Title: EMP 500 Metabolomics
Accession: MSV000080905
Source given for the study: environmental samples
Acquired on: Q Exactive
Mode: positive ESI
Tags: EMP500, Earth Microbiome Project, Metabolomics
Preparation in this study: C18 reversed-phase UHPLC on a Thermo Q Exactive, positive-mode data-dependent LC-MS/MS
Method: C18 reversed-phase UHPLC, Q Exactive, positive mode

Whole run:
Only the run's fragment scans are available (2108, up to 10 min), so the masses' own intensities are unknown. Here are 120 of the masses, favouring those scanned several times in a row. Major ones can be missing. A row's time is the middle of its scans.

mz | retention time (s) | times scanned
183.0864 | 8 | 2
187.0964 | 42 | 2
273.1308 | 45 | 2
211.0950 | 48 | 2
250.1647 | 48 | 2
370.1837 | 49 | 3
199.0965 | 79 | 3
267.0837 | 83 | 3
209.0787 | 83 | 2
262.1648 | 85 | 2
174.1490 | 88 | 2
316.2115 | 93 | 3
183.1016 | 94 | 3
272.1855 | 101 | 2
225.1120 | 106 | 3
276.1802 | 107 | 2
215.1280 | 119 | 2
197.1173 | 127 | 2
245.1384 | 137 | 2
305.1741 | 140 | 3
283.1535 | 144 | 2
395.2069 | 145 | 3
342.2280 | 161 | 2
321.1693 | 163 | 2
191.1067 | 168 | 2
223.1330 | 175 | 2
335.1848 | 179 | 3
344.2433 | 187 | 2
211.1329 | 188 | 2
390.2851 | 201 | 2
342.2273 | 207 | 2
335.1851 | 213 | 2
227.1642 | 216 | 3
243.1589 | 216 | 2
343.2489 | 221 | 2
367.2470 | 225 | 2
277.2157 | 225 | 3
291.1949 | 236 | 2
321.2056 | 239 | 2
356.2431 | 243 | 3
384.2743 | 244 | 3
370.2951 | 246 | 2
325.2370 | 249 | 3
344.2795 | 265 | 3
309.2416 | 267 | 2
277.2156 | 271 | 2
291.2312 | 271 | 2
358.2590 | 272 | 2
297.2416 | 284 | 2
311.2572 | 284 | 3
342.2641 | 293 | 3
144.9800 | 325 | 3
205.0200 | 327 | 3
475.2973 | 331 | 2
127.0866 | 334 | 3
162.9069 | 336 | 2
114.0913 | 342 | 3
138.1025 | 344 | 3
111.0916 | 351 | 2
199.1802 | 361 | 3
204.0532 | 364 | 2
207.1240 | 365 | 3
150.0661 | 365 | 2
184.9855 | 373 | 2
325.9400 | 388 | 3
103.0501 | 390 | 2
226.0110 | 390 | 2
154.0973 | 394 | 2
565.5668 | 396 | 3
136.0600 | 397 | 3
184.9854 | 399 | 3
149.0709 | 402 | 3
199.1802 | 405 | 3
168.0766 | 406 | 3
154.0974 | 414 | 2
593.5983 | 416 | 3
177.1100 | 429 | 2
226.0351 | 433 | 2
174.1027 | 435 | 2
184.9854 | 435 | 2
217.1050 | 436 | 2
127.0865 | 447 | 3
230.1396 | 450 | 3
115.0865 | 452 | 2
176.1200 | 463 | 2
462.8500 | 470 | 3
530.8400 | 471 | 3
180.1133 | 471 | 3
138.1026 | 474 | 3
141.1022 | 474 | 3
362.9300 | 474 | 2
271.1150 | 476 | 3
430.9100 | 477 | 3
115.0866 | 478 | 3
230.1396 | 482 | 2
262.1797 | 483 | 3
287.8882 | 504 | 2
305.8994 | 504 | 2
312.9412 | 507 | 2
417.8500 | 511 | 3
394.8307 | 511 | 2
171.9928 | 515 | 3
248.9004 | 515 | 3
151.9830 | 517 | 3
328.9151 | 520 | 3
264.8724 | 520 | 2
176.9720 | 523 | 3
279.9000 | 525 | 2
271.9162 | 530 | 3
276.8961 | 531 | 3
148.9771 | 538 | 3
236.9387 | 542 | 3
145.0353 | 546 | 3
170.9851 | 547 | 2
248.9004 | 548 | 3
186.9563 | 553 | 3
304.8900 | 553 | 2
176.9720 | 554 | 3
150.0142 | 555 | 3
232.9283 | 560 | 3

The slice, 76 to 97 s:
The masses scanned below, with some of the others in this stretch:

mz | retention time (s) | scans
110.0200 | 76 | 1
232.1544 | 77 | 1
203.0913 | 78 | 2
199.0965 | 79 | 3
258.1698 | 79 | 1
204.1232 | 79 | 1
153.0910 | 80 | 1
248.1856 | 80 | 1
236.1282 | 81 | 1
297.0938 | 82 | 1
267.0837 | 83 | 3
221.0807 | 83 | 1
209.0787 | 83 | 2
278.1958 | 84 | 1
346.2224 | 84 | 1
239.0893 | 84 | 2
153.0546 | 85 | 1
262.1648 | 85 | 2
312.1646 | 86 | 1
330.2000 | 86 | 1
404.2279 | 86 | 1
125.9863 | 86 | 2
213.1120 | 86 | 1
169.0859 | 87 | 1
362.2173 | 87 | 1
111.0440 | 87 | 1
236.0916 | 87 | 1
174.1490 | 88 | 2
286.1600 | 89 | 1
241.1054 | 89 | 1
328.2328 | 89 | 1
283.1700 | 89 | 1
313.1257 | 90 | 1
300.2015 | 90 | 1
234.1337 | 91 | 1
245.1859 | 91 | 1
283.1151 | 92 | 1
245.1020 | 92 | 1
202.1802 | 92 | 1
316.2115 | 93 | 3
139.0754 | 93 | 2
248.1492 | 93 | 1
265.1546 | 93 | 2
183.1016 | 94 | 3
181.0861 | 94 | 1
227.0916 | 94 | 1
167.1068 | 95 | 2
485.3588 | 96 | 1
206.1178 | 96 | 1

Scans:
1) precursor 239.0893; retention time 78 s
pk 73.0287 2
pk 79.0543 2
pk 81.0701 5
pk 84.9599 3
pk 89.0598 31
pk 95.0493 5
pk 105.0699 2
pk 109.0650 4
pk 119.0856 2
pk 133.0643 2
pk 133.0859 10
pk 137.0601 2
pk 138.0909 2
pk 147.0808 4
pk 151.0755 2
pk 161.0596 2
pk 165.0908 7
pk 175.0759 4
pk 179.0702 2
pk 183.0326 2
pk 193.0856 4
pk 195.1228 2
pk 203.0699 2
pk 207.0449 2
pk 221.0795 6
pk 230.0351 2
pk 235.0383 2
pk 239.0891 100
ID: Ion C10H16NaO5+, likely [M+Na]+ of C10H16O5; structure open. A better scan would help confirm this.
Fragment ions: m/z 73.0287 C3H5O2+ (C7H11NaO3 lost) | m/z 79.0543 C6H7+ (C4H9NaO5 lost) | m/z 81.0701 C6H9+ (C4H7NaO5 lost) | m/z 89.0598 C4H9O2+ (C6H7NaO3 lost) | m/z 95.0493 C6H7O+ (C4H9NaO4 lost) | m/z 105.0699 C8H9+ | m/z 109.0650 C7H9O+ (C3H7NaO4 lost) | m/z 119.0856 C9H11+ | m/z 133.0643 C9H9O+ | m/z 133.0859 C6H13O3+ (C4H3NaO2 lost) | m/z 137.0601 C8H9O2+ | m/z 147.0808 C10H11O+ | m/z 151.0755 C9H11O2+ | m/z 161.0596 C10H9O2+ | m/z 165.0908 C10H13O2+ | m/z 179.0702 C10H11O3+ | m/z 221.0795 C10H14NaO4+ (H2O lost) | m/z 239.0891 precursor

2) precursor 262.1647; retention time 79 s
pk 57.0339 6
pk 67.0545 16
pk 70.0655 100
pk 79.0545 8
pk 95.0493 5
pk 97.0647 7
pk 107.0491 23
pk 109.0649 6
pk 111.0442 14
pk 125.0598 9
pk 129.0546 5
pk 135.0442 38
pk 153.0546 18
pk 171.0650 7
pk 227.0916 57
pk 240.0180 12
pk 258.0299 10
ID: The ion is C12H24NO5+. A better scan would help confirm this.
Fragment ions: m/z 57.0339 C3H5O+ | m/z 67.0545 C5H7+ (C7H17NO5 lost) | m/z 79.0545 C6H7+ | m/z 95.0493 C6H7O+ | m/z 97.0647 C6H9O+ (C6H15NO4 lost) | m/z 107.0491 C7H7O+ | m/z 109.0649 C7H9O+ | m/z 111.0442 C6H7O2+ | m/z 125.0598 C7H9O2+ | m/z 129.0546 C6H9O3+ (C6H15NO2 lost) | m/z 135.0442 C8H7O2+

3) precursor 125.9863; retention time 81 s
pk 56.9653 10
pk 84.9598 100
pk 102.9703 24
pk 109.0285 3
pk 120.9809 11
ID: Reads as calcium adduct ion (CaC3H4NO2+).

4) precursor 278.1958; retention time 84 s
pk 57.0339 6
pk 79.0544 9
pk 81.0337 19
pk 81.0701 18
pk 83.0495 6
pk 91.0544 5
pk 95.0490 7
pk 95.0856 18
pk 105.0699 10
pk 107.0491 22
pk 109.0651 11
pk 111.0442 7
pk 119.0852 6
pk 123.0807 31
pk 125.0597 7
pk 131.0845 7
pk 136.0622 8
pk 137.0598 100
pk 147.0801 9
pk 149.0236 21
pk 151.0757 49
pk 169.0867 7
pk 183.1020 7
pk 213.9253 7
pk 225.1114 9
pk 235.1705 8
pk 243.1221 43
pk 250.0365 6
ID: Ion formula probably C13H28NO5+. This ion alone may not settle the call.
Fragment ions: m/z 57.0339 C3H5O+ | m/z 79.0544 C6H7+ | m/z 81.0337 C5H5O+ | m/z 81.0701 C6H9+ | m/z 83.0495 C5H7O+ | m/z 91.0544 C7H7+ | m/z 95.0490 C6H7O+ | m/z 95.0856 C7H11+ | m/z 105.0699 C8H9+ | m/z 107.0491 C7H7O+ | m/z 109.0651 C7H9O+ | m/z 111.0442 C6H7O2+ | m/z 119.0852 C9H11+ | m/z 123.0807 C8H11O+ | m/z 125.0597 C7H9O2+ | m/z 137.0598 C8H9O2+ | m/z 147.0801 C10H11O+ | m/z 151.0757 C9H11O2+ | m/z 183.1020 C10H15O3+

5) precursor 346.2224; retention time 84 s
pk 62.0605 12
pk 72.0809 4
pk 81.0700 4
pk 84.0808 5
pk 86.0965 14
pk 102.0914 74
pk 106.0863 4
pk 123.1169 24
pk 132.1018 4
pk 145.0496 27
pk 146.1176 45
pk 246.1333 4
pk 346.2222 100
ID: Ion C17H32NO6+, likely [M+H]+ of C17H31NO6; structure open.
Structure candidates for C17H31NO6 [M+H]+, most likely first: CC1(C)CC(O)CC(C)(C)N1CCOCCOC(=O)CCC(=O)O (in silico) (0.15) | not listed (0.85)
Fragment ions: m/z 62.0605 C2H8NO+ | m/z 72.0809 C4H10N+ | m/z 81.0700 C6H9+ | m/z 84.0808 C5H10N+ | m/z 86.0965 C5H12N+ | m/z 102.0914 C5H12NO+ | m/z 106.0863 C4H12NO2+ | m/z 123.1169 C9H15+ | m/z 132.1018 C6H14NO2+ | m/z 145.0496 C6H9O4+ | m/z 146.1176 C7H16NO2+ | m/z 246.1333 C11H20NO5+ (C6H12O lost) | m/z 346.2222 precursor

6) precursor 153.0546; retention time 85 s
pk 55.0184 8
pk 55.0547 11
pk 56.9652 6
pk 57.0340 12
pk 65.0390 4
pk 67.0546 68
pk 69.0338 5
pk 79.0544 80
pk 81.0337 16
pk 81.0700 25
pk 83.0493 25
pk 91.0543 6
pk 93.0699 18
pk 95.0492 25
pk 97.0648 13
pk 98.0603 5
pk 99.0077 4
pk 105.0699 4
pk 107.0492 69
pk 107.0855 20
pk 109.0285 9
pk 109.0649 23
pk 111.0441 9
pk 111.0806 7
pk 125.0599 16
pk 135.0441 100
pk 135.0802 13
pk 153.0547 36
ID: The ion is C8H9O3+.
Fragment ions: m/z 55.0184 C3H3O+ (C5H6O2 lost) | m/z 55.0547 C4H7+ (C4H2O3 lost) | m/z 57.0340 C3H5O+ (C5H4O2 lost) | m/z 67.0546 C5H7+ (C3H2O3 lost) | m/z 69.0338 C4H5O+ (C4H4O2 lost) | m/z 79.0544 C6H7+ (C2H2O3 lost) | m/z 81.0337 C5H5O+ (C3H4O2 lost) | m/z 81.0700 C6H9+ (C2O3 lost) | m/z 83.0493 C5H7O+ (C3H2O2 lost) | m/z 91.0543 C7H7+ (CH2O3 lost) | m/z 95.0492 C6H7O+ (C2H2O2 lost) | m/z 97.0648 C6H9O+ (C2O2 lost) | m/z 107.0492 C7H7O+ (CH2O2 lost) | m/z 109.0285 C6H5O2+ (C2H4O lost) | m/z 109.0649 C7H9O+ (CO2 lost) | m/z 111.0441 C6H7O2+ (C2H2O lost) | m/z 125.0599 C7H9O2+ (CO lost) | m/z 135.0441 C8H7O2+ (H2O lost) | m/z 153.0547 precursor

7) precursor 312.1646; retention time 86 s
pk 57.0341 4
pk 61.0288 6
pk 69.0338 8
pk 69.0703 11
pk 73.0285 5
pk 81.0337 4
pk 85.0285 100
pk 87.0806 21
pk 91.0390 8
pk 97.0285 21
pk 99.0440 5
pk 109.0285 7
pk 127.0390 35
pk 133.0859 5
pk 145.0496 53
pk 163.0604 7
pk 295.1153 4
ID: Ion C12H26NO8+, likely [M+NH4]+ of C12H22O8; structure open.
Fragment ions: m/z 57.0341 C3H5O+ | m/z 61.0288 C2H5O2+ | m/z 69.0338 C4H5O+ | m/z 69.0703 C5H9+ | m/z 73.0285 C3H5O2+ | m/z 81.0337 C5H5O+ | m/z 85.0285 C4H5O2+ | m/z 87.0806 C5H11O+ | m/z 91.0390 C3H7O3+ | m/z 97.0285 C5H5O2+ | m/z 99.0440 C5H7O2+ | m/z 109.0285 C6H5O2+ | m/z 127.0390 C6H7O3+ | m/z 133.0859 C6H13O3+ (C6H13NO5 lost) | m/z 145.0496 C6H9O4+ | m/z 163.0604 C6H11O5+ (C6H15NO3 lost)

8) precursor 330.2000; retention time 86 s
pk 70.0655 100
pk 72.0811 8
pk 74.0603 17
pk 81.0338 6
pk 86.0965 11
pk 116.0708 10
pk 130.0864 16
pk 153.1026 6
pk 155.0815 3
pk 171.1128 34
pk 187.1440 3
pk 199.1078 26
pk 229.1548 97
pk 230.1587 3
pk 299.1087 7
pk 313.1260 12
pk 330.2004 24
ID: Ion C15H28N3O5+, likely [M+H]+ of C15H27N3O5; structure open.
Structure candidates for C15H27N3O5 [M+H]+, most likely first: Thr-Pro-Ile, CCC(C)C(NC(=O)C1CCCN1C(=O)C(N)C(C)O)C(=O)O (0.11) | not listed (0.89)
Fragment ions: m/z 70.0655 C4H8N+ | m/z 72.0811 C4H10N+ | m/z 74.0603 C3H8NO+ | m/z 81.0338 C5H5O+ | m/z 86.0965 C5H12N+ | m/z 116.0708 C5H10NO2+ | m/z 130.0864 C6H12NO2+ | m/z 153.1026 C8H13N2O+ (C7H15NO4 lost) | m/z 171.1128 C8H15N2O2+ (C7H13NO3 lost) | m/z 199.1078 C9H15N2O3+ (C6H13NO2 lost) | m/z 229.1548 C11H21N2O3+ (C4H7NO2 lost) | m/z 330.2004 precursor

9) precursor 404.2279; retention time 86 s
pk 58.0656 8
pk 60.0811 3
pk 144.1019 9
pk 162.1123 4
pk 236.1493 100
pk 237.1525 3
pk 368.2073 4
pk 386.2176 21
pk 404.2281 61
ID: Ion formula probably C20H30N5O4+. A better scan would help confirm this.
Fragment ions: m/z 58.0656 C3H8N+ | m/z 144.1019 C7H14NO2+ | m/z 236.1493 C11H18N5O+ (C9H12O3 lost) | m/z 368.2073 C20H26N5O2+ (2 H2O lost) | m/z 386.2176 C20H28N5O3+ (H2O lost) | m/z 404.2281 precursor

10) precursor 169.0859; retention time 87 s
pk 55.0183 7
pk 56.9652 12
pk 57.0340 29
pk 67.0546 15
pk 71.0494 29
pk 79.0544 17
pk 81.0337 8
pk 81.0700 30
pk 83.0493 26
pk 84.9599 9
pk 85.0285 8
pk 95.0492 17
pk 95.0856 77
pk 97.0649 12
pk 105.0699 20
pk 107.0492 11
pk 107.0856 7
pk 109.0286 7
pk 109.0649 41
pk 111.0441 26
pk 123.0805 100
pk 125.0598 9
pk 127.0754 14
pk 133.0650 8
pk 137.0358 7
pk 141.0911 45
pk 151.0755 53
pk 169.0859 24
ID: The ion is C9H13O3+.
Structure candidates for C9H12O3 [M+H]+, most likely first: 3-methyl-2-(3-oxobutyl)-2H-furan-5-one, CC(=O)CCC1OC(=O)C=C1C (0.18) | Epoxyoxophorone, CC1(C)CC(=O)C2OC2(C)C1=O (0.04) | 2-(3-oxobutyl)cyclopentane-1,3-dione, CC(=O)CCC1C(=O)CCC1=O (0.03) | CC(=O)CCC1=C(C)COC1=O (in silico) (0.03) | not listed (0.72)
Fragment ions: m/z 55.0183 C3H3O+ (C6H10O2 lost) | m/z 57.0340 C3H5O+ (C6H8O2 lost) | m/z 67.0546 C5H7+ (C4H6O3 lost) | m/z 71.0494 C4H7O+ (C5H6O2 lost) | m/z 79.0544 C6H7+ (C3H6O3 lost) | m/z 81.0337 C5H5O+ (C4H8O2 lost) | m/z 81.0700 C6H9+ (C3H4O3 lost) | m/z 83.0493 C5H7O+ (C4H6O2 lost) | m/z 85.0285 C4H5O2+ (C5H8O lost) | m/z 95.0492 C6H7O+ (C3H6O2 lost) | m/z 95.0856 C7H11+ (C2H2O3 lost) | m/z 97.0649 C6H9O+ (C3H4O2 lost) | m/z 105.0699 C8H9+ (CH2O2 + H2O lost) | m/z 107.0492 C7H7O+ (C2H6O2 lost) | m/z 107.0856 C8H11+ (CH2O3 lost) | m/z 109.0286 C6H5O2+ (C3H8O lost) | m/z 109.0649 C7H9O+ (C2H4O2 lost) | m/z 111.0441 C6H7O2+ (C3H6O lost) | m/z 123.0805 C8H11O+ (CH2O2 lost) | m/z 125.0598 C7H9O2+ (C2H4O lost) | m/z 127.0754 C7H11O2+ (C2H2O lost) | m/z 133.0650 C9H9O+ (2 H2O lost) | m/z 141.0911 C8H13O2+ (CO lost) | m/z 151.0755 C9H11O2+ (H2O lost) | m/z 169.0859 precursor

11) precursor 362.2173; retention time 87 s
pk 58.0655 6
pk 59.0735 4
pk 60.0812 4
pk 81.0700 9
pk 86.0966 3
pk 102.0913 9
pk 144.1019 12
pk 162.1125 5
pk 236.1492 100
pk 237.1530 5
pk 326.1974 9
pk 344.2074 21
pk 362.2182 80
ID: C17H32NO7+ fits the precursor's mass; [M+H]+ of C17H31NO7. Structure not assigned.
Fragment ions: m/z 58.0655 C3H8N+ | m/z 81.0700 C6H9+ | m/z 102.0913 C5H12NO+ | m/z 144.1019 C7H14NO2+ | m/z 162.1125 C7H16NO3+ | m/z 236.1492 C10H22NO5+ (C7H10O2 lost) | m/z 326.1974 C17H28NO5+ (2 H2O lost) | m/z 344.2074 C17H30NO6+ (H2O lost) | m/z 362.2182 precursor

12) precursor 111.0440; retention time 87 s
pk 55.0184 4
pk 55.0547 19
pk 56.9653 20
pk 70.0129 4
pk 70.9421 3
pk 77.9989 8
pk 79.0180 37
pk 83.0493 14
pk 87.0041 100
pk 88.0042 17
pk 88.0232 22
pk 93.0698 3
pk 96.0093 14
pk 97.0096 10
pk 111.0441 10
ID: Ion formula probably C6H7O2+. May be an in-source fragment. Much of the strong signal is not assigned to this ion.

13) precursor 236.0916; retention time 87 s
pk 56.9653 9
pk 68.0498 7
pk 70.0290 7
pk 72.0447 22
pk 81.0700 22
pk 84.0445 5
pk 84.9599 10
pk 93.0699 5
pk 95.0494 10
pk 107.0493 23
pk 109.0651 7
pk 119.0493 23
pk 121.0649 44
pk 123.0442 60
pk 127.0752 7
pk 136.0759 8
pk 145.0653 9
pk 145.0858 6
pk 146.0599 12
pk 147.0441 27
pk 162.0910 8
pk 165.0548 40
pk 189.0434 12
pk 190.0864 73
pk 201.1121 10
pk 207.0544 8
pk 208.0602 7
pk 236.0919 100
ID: Ion formula probably C12H14NO4+. Likely class: Carboxylic acids and derivatives.
Structure candidates for C12H13NO4 [M+H]+, most likely first: O=CC=CNC(Cc1ccc(O)cc1)C(=O)O (in silico) (0.13) | 3-(4-hydroxyphenyl)-2-(prop-2-enoylamino)propanoic acid, C=CC(=O)NC(Cc1ccc(O)cc1)C(=O)O (0.07) | not listed (0.80)
Fragment ions: m/z 68.0498 C4H6N+ (C8H8O4 lost) | m/z 70.0290 C3H4NO+ (C9H10O3 lost) | m/z 72.0447 C3H6NO+ (C9H8O3 lost) | m/z 81.0700 C6H9+ (C6H5NO4 lost) | m/z 84.0445 C4H6NO+ (C8H8O3 lost) | m/z 93.0699 C7H9+ (C5H5NO4 lost) | m/z 95.0494 C6H7O+ (C6H7NO3 lost) | m/z 107.0493 C7H7O+ (C5H7NO3 lost) | m/z 109.0651 C7H9O+ (C5H5NO3 lost) | m/z 119.0493 C8H7O+ (C4H7NO3 lost) | m/z 121.0649 C8H9O+ (C4H5NO3 lost) | m/z 123.0442 C7H7O2+ (C5H7NO2 lost) | m/z 127.0752 C7H11O2+ (C5H3NO2 lost) | m/z 136.0759 C8H10NO+ (C4H4O3 lost) | m/z 145.0653 C10H9O+ (C2H5NO3 lost) | m/z 146.0599 C9H8NO+ (C3H6O3 lost) | m/z 147.0441 C9H7O2+ (C3H7NO2 lost) | m/z 162.0910 C10H12NO+ (C2H2O3 lost) | m/z 165.0548 C9H9O3+ (C3H5NO lost) | m/z 190.0864 C11H12NO2+ (CH2O2 lost) | m/z 208.0602 C10H10NO4+ (C2H4 lost) | m/z 236.0919 precursor

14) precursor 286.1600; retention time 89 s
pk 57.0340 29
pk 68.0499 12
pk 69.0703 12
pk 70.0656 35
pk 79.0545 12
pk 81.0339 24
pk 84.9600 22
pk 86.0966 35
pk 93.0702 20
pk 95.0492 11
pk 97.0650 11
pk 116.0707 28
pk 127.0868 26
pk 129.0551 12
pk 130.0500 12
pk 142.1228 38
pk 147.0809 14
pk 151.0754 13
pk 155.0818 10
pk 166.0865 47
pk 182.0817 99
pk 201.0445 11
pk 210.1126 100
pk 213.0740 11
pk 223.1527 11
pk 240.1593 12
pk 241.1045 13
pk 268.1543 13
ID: Fragments with one fitting formula: 116.0707 C5H10NO2+, 93.0702 C7H9+, 86.0966 C5H12N+, 81.0339 C5H5O+, 79.0545 C6H7+, 70.0656 C4H8N+, 69.0703 C5H9+, 68.0499 C4H6N+, 57.0340 C3H5O+. Formula: undetermined. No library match.

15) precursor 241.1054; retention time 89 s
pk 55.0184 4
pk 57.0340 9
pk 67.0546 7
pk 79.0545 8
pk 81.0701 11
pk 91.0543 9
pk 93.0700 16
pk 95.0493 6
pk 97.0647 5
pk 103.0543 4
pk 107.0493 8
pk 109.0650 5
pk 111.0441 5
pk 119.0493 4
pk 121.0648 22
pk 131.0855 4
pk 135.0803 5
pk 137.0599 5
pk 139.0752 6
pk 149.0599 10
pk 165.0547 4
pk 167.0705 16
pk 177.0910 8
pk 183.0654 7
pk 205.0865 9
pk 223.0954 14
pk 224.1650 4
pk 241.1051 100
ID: Mass differences fit H2O to 223.0954. Formula candidates: C12H17O5+, score 0.87. If right, neutral C12H16O5, [M+H]+. If C12H17O5+: assigned product ions: 223.0954 C12H15O4+, 205.0865 C12H13O3+, 183.0654 C9H11O4+, 177.0910 C11H13O2+, 167.0705 C9H11O3+, 165.0547 C9H9O3+, 149.0599 C9H9O2+, 139.0752 C8H11O2+, 137.0599 C8H9O2+, 135.0803 C9H11O+, 131.0855 C10H11+, 121.0648 C8H9O+, 119.0493 C8H7O+, 111.0441 C6H7O2+, 109.0650 C7H9O+, 107.0493 C7H7O+, 103.0543 C8H7+, 97.0647 C6H9O+, 95.0493 C6H7O+, 93.0700 C7H9+, 91.0543 C7H7+, 81.0701 C6H9+, 79.0545 C6H7+, 67.0546 C5H7+, 57.0340 C3H5O+, 55.0184 C3H3O+. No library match. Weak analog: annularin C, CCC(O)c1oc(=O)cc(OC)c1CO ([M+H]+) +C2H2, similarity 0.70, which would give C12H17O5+.

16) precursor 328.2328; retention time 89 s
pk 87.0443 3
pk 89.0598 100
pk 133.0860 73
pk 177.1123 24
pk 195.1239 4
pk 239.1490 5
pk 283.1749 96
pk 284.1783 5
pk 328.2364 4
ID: Tentatively CCOCCOCCOCCOCCOCCOCCO (C14H30O7, [M+NH4]+). Likely class: Organooxygen compounds.
Structure candidates for C14H30O7 [M+NH4]+, most likely first: CCOCCOCCOCCOCCOCCOCCO (0.63) | not listed (0.37)
Fragment ions: m/z 89.0598 C4H9O2+ | m/z 133.0860 C6H13O3+ | m/z 177.1123 C8H17O4+ | m/z 195.1239 C8H19O5+ (C6H15NO2 lost) | m/z 239.1490 C10H23O6+ (C4H11NO lost) | m/z 283.1749 C12H27O7+ (C2H7N lost) | m/z 328.2364 precursor

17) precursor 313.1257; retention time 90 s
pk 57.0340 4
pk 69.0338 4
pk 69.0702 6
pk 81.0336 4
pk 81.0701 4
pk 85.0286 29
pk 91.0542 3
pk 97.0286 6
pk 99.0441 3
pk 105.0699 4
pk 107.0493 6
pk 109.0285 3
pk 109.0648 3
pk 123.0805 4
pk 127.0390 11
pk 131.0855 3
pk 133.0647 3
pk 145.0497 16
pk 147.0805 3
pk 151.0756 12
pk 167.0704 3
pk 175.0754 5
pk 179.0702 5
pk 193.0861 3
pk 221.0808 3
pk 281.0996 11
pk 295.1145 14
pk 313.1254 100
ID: Ion formula probably C11H17N6O5+. This ion alone may not settle the call.
Fragment ions: m/z 57.0340 C3H5O+ | m/z 69.0338 C4H5O+ | m/z 69.0702 C5H9+ | m/z 81.0336 C5H5O+ | m/z 81.0701 C6H9+ | m/z 85.0286 C4H5O2+ | m/z 91.0542 C7H7+ | m/z 97.0286 C5H5O2+ | m/z 99.0441 C5H7O2+ | m/z 107.0493 C7H7O+ | m/z 109.0285 C6H5O2+ | m/z 109.0648 C7H9O+ | m/z 127.0390 C6H7O3+ (C5H10N6O2 lost) | m/z 145.0497 C6H9O4+ (C5H8N6O lost) | m/z 221.0808 C10H11N3O3+• | m/z 281.0996 C10H13N6O4+ (CH4O lost) | m/z 295.1145 C11H15N6O4+ (H2O lost) | m/z 313.1254 precursor

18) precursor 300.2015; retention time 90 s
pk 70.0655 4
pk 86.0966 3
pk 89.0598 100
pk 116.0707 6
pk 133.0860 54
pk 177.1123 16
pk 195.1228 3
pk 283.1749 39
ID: C12H26O7, seen as [M+NH4]+; assigned to Hexaethylene glycol, OCCOCCOCCOCCOCCOCCO. Likely class: Organooxygen compounds.
Structure candidates for C12H26O7 [M+NH4]+, most likely first: Hexaethylene glycol, OCCOCCOCCOCCOCCOCCO (0.94) | not listed (0.06)
Fragment ions: m/z 89.0598 C4H9O2+ | m/z 133.0860 C6H13O3+ | m/z 283.1749 C12H27O7+ (NH3 lost)

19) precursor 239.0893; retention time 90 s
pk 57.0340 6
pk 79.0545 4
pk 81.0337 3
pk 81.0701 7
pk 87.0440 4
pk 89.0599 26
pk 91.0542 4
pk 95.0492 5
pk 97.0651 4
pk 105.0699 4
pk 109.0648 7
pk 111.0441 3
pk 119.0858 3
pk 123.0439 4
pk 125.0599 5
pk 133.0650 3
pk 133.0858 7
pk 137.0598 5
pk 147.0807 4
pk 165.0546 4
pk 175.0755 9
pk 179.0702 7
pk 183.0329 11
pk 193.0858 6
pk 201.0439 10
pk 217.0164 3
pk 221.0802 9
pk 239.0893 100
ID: Ion formula probably C10H16NaO5+. A better scan would help confirm this.
Fragment ions: m/z 57.0340 C3H5O+ (C7H11NaO4 lost) | m/z 79.0545 C6H7+ (C4H9NaO5 lost) | m/z 81.0337 C5H5O+ (C5H11NaO4 lost) | m/z 81.0701 C6H9+ (C4H7NaO5 lost) | m/z 87.0440 C4H7O2+ (C6H9NaO3 lost) | m/z 89.0599 C4H9O2+ (C6H7NaO3 lost) | m/z 91.0542 C7H7+ | m/z 95.0492 C6H7O+ (C4H9NaO4 lost) | m/z 97.0651 C6H9O+ (C4H7NaO4 lost) | m/z 105.0699 C8H9+ | m/z 109.0648 C7H9O+ (C3H7NaO4 lost) | m/z 111.0441 C6H7O2+ (C4H9NaO3 lost) | m/z 119.0858 C9H11+ | m/z 123.0439 C7H7O2+ | m/z 125.0599 C7H9O2+ (C3H7NaO3 lost) | m/z 133.0650 C9H9O+ | m/z 133.0858 C6H13O3+ (C4H3NaO2 lost) | m/z 137.0598 C8H9O2+ | m/z 147.0807 C10H11O+ | m/z 165.0546 C9H9O3+ | m/z 179.0702 C10H11O3+ | m/z 239.0893 precursor

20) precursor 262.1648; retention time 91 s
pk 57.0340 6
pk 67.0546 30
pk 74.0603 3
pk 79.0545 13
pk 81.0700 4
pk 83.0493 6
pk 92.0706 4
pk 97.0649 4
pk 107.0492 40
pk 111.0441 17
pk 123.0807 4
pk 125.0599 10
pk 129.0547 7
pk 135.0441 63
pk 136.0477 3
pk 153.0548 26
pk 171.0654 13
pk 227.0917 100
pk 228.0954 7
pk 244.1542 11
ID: Ion C12H24NO5+, likely [M+NH4]+ of C12H20O5; structure open. A better scan would help confirm this.
Fragment ions: m/z 57.0340 C3H5O+ | m/z 67.0546 C5H7+ (C7H17NO5 lost) | m/z 79.0545 C6H7+ | m/z 81.0700 C6H9+ (C6H15NO5 lost) | m/z 83.0493 C5H7O+ (C7H17NO4 lost) | m/z 107.0492 C7H7O+ | m/z 111.0441 C6H7O2+ | m/z 123.0807 C8H11O+ | m/z 125.0599 C7H9O2+ | m/z 129.0547 C6H9O3+ (C6H15NO2 lost) | m/z 135.0441 C8H7O2+ | m/z 244.1542 C12H22NO4+ (H2O lost)

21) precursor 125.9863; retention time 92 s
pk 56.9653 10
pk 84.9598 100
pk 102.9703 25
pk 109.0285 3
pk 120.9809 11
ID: Reads as calcium adduct ion (CaC3H4NO2+).

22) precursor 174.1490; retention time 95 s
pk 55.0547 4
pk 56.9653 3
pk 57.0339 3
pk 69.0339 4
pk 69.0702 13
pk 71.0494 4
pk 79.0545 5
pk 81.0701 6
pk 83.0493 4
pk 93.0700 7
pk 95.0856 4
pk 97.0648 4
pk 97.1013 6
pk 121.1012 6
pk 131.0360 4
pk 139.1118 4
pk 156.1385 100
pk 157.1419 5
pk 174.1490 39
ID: Ion C9H20NO2+, likely [M+H]+ of C9H19NO2; structure open.
Fragment ions: m/z 69.0339 C4H5O+ | m/z 69.0702 C5H9+ (C4H11NO2 lost) | m/z 79.0545 C6H7+ | m/z 81.0701 C6H9+ | m/z 83.0493 C5H7O+ | m/z 93.0700 C7H9+ | m/z 95.0856 C7H11+ | m/z 97.0648 C6H9O+ | m/z 97.1013 C7H13+ (C2H7NO2 lost) | m/z 121.1012 C9H13+ (2 H2O + NH3 lost) | m/z 156.1385 C9H18NO+ (H2O lost) | m/z 174.1490 precursor

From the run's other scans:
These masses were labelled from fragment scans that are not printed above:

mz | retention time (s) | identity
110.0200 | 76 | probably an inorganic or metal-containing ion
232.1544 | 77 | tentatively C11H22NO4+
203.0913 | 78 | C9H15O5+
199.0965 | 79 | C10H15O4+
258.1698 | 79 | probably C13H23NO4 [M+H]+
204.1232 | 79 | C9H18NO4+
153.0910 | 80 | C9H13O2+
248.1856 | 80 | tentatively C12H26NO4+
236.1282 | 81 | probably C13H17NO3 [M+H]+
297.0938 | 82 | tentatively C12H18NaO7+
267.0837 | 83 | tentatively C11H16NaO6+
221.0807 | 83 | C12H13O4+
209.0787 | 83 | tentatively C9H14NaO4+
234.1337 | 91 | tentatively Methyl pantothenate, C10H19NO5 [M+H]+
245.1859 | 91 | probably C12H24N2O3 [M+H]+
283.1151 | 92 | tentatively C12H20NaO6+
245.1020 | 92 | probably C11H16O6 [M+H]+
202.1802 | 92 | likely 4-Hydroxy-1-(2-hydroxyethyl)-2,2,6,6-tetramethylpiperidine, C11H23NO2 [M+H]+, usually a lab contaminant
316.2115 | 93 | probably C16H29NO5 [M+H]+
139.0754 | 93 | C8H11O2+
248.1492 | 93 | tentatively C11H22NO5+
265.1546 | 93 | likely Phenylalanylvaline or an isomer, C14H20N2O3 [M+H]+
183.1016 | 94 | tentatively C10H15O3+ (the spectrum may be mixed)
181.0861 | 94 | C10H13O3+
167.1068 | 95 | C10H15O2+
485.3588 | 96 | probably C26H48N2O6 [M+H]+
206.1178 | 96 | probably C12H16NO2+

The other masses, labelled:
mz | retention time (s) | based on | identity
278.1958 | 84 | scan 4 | tentatively C13H28NO5+
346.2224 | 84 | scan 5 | probably C17H31NO6 [M+H]+
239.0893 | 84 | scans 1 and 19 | probably C10H16O5 [M+Na]+
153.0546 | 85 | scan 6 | C8H9O3+
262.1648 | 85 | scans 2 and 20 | probably C12H20O5 [M+NH4]+
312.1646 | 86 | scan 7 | probably C12H22O8 [M+NH4]+
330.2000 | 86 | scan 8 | probably C15H27N3O5 [M+H]+
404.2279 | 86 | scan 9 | tentatively C20H30N5O4+
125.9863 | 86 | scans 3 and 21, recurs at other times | probably a calcium adduct ion (perhaps background, or a peak's tail)
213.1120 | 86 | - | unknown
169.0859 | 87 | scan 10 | C9H13O3+
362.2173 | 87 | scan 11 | probably C17H31NO7 [M+H]+
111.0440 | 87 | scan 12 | tentatively C6H7O2+ (the spectrum may be mixed)
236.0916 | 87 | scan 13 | tentatively C12H14NO4+
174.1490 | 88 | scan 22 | probably C9H19NO2 [M+H]+
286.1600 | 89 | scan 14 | unknown
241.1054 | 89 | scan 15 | unknown
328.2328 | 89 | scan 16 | tentatively CCOCCOCCOCCOCCOCCOCCO, C14H30O7 [M+NH4]+, usually a lab contaminant
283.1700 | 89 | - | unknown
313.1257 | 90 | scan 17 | tentatively C11H17N6O5+
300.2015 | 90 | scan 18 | Hexaethylene glycol, C12H26O7 [M+NH4]+, usually a lab contaminant
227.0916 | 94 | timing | probably [M+H-H2O]+ of the molecule that gives 245.1020 (C11H16O6)

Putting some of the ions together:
- At 92 s, 2 masses probably come from one molecule, C11H16O6: 245.1020 [M+H]+ and 227.0916 [M+H-H2O]+.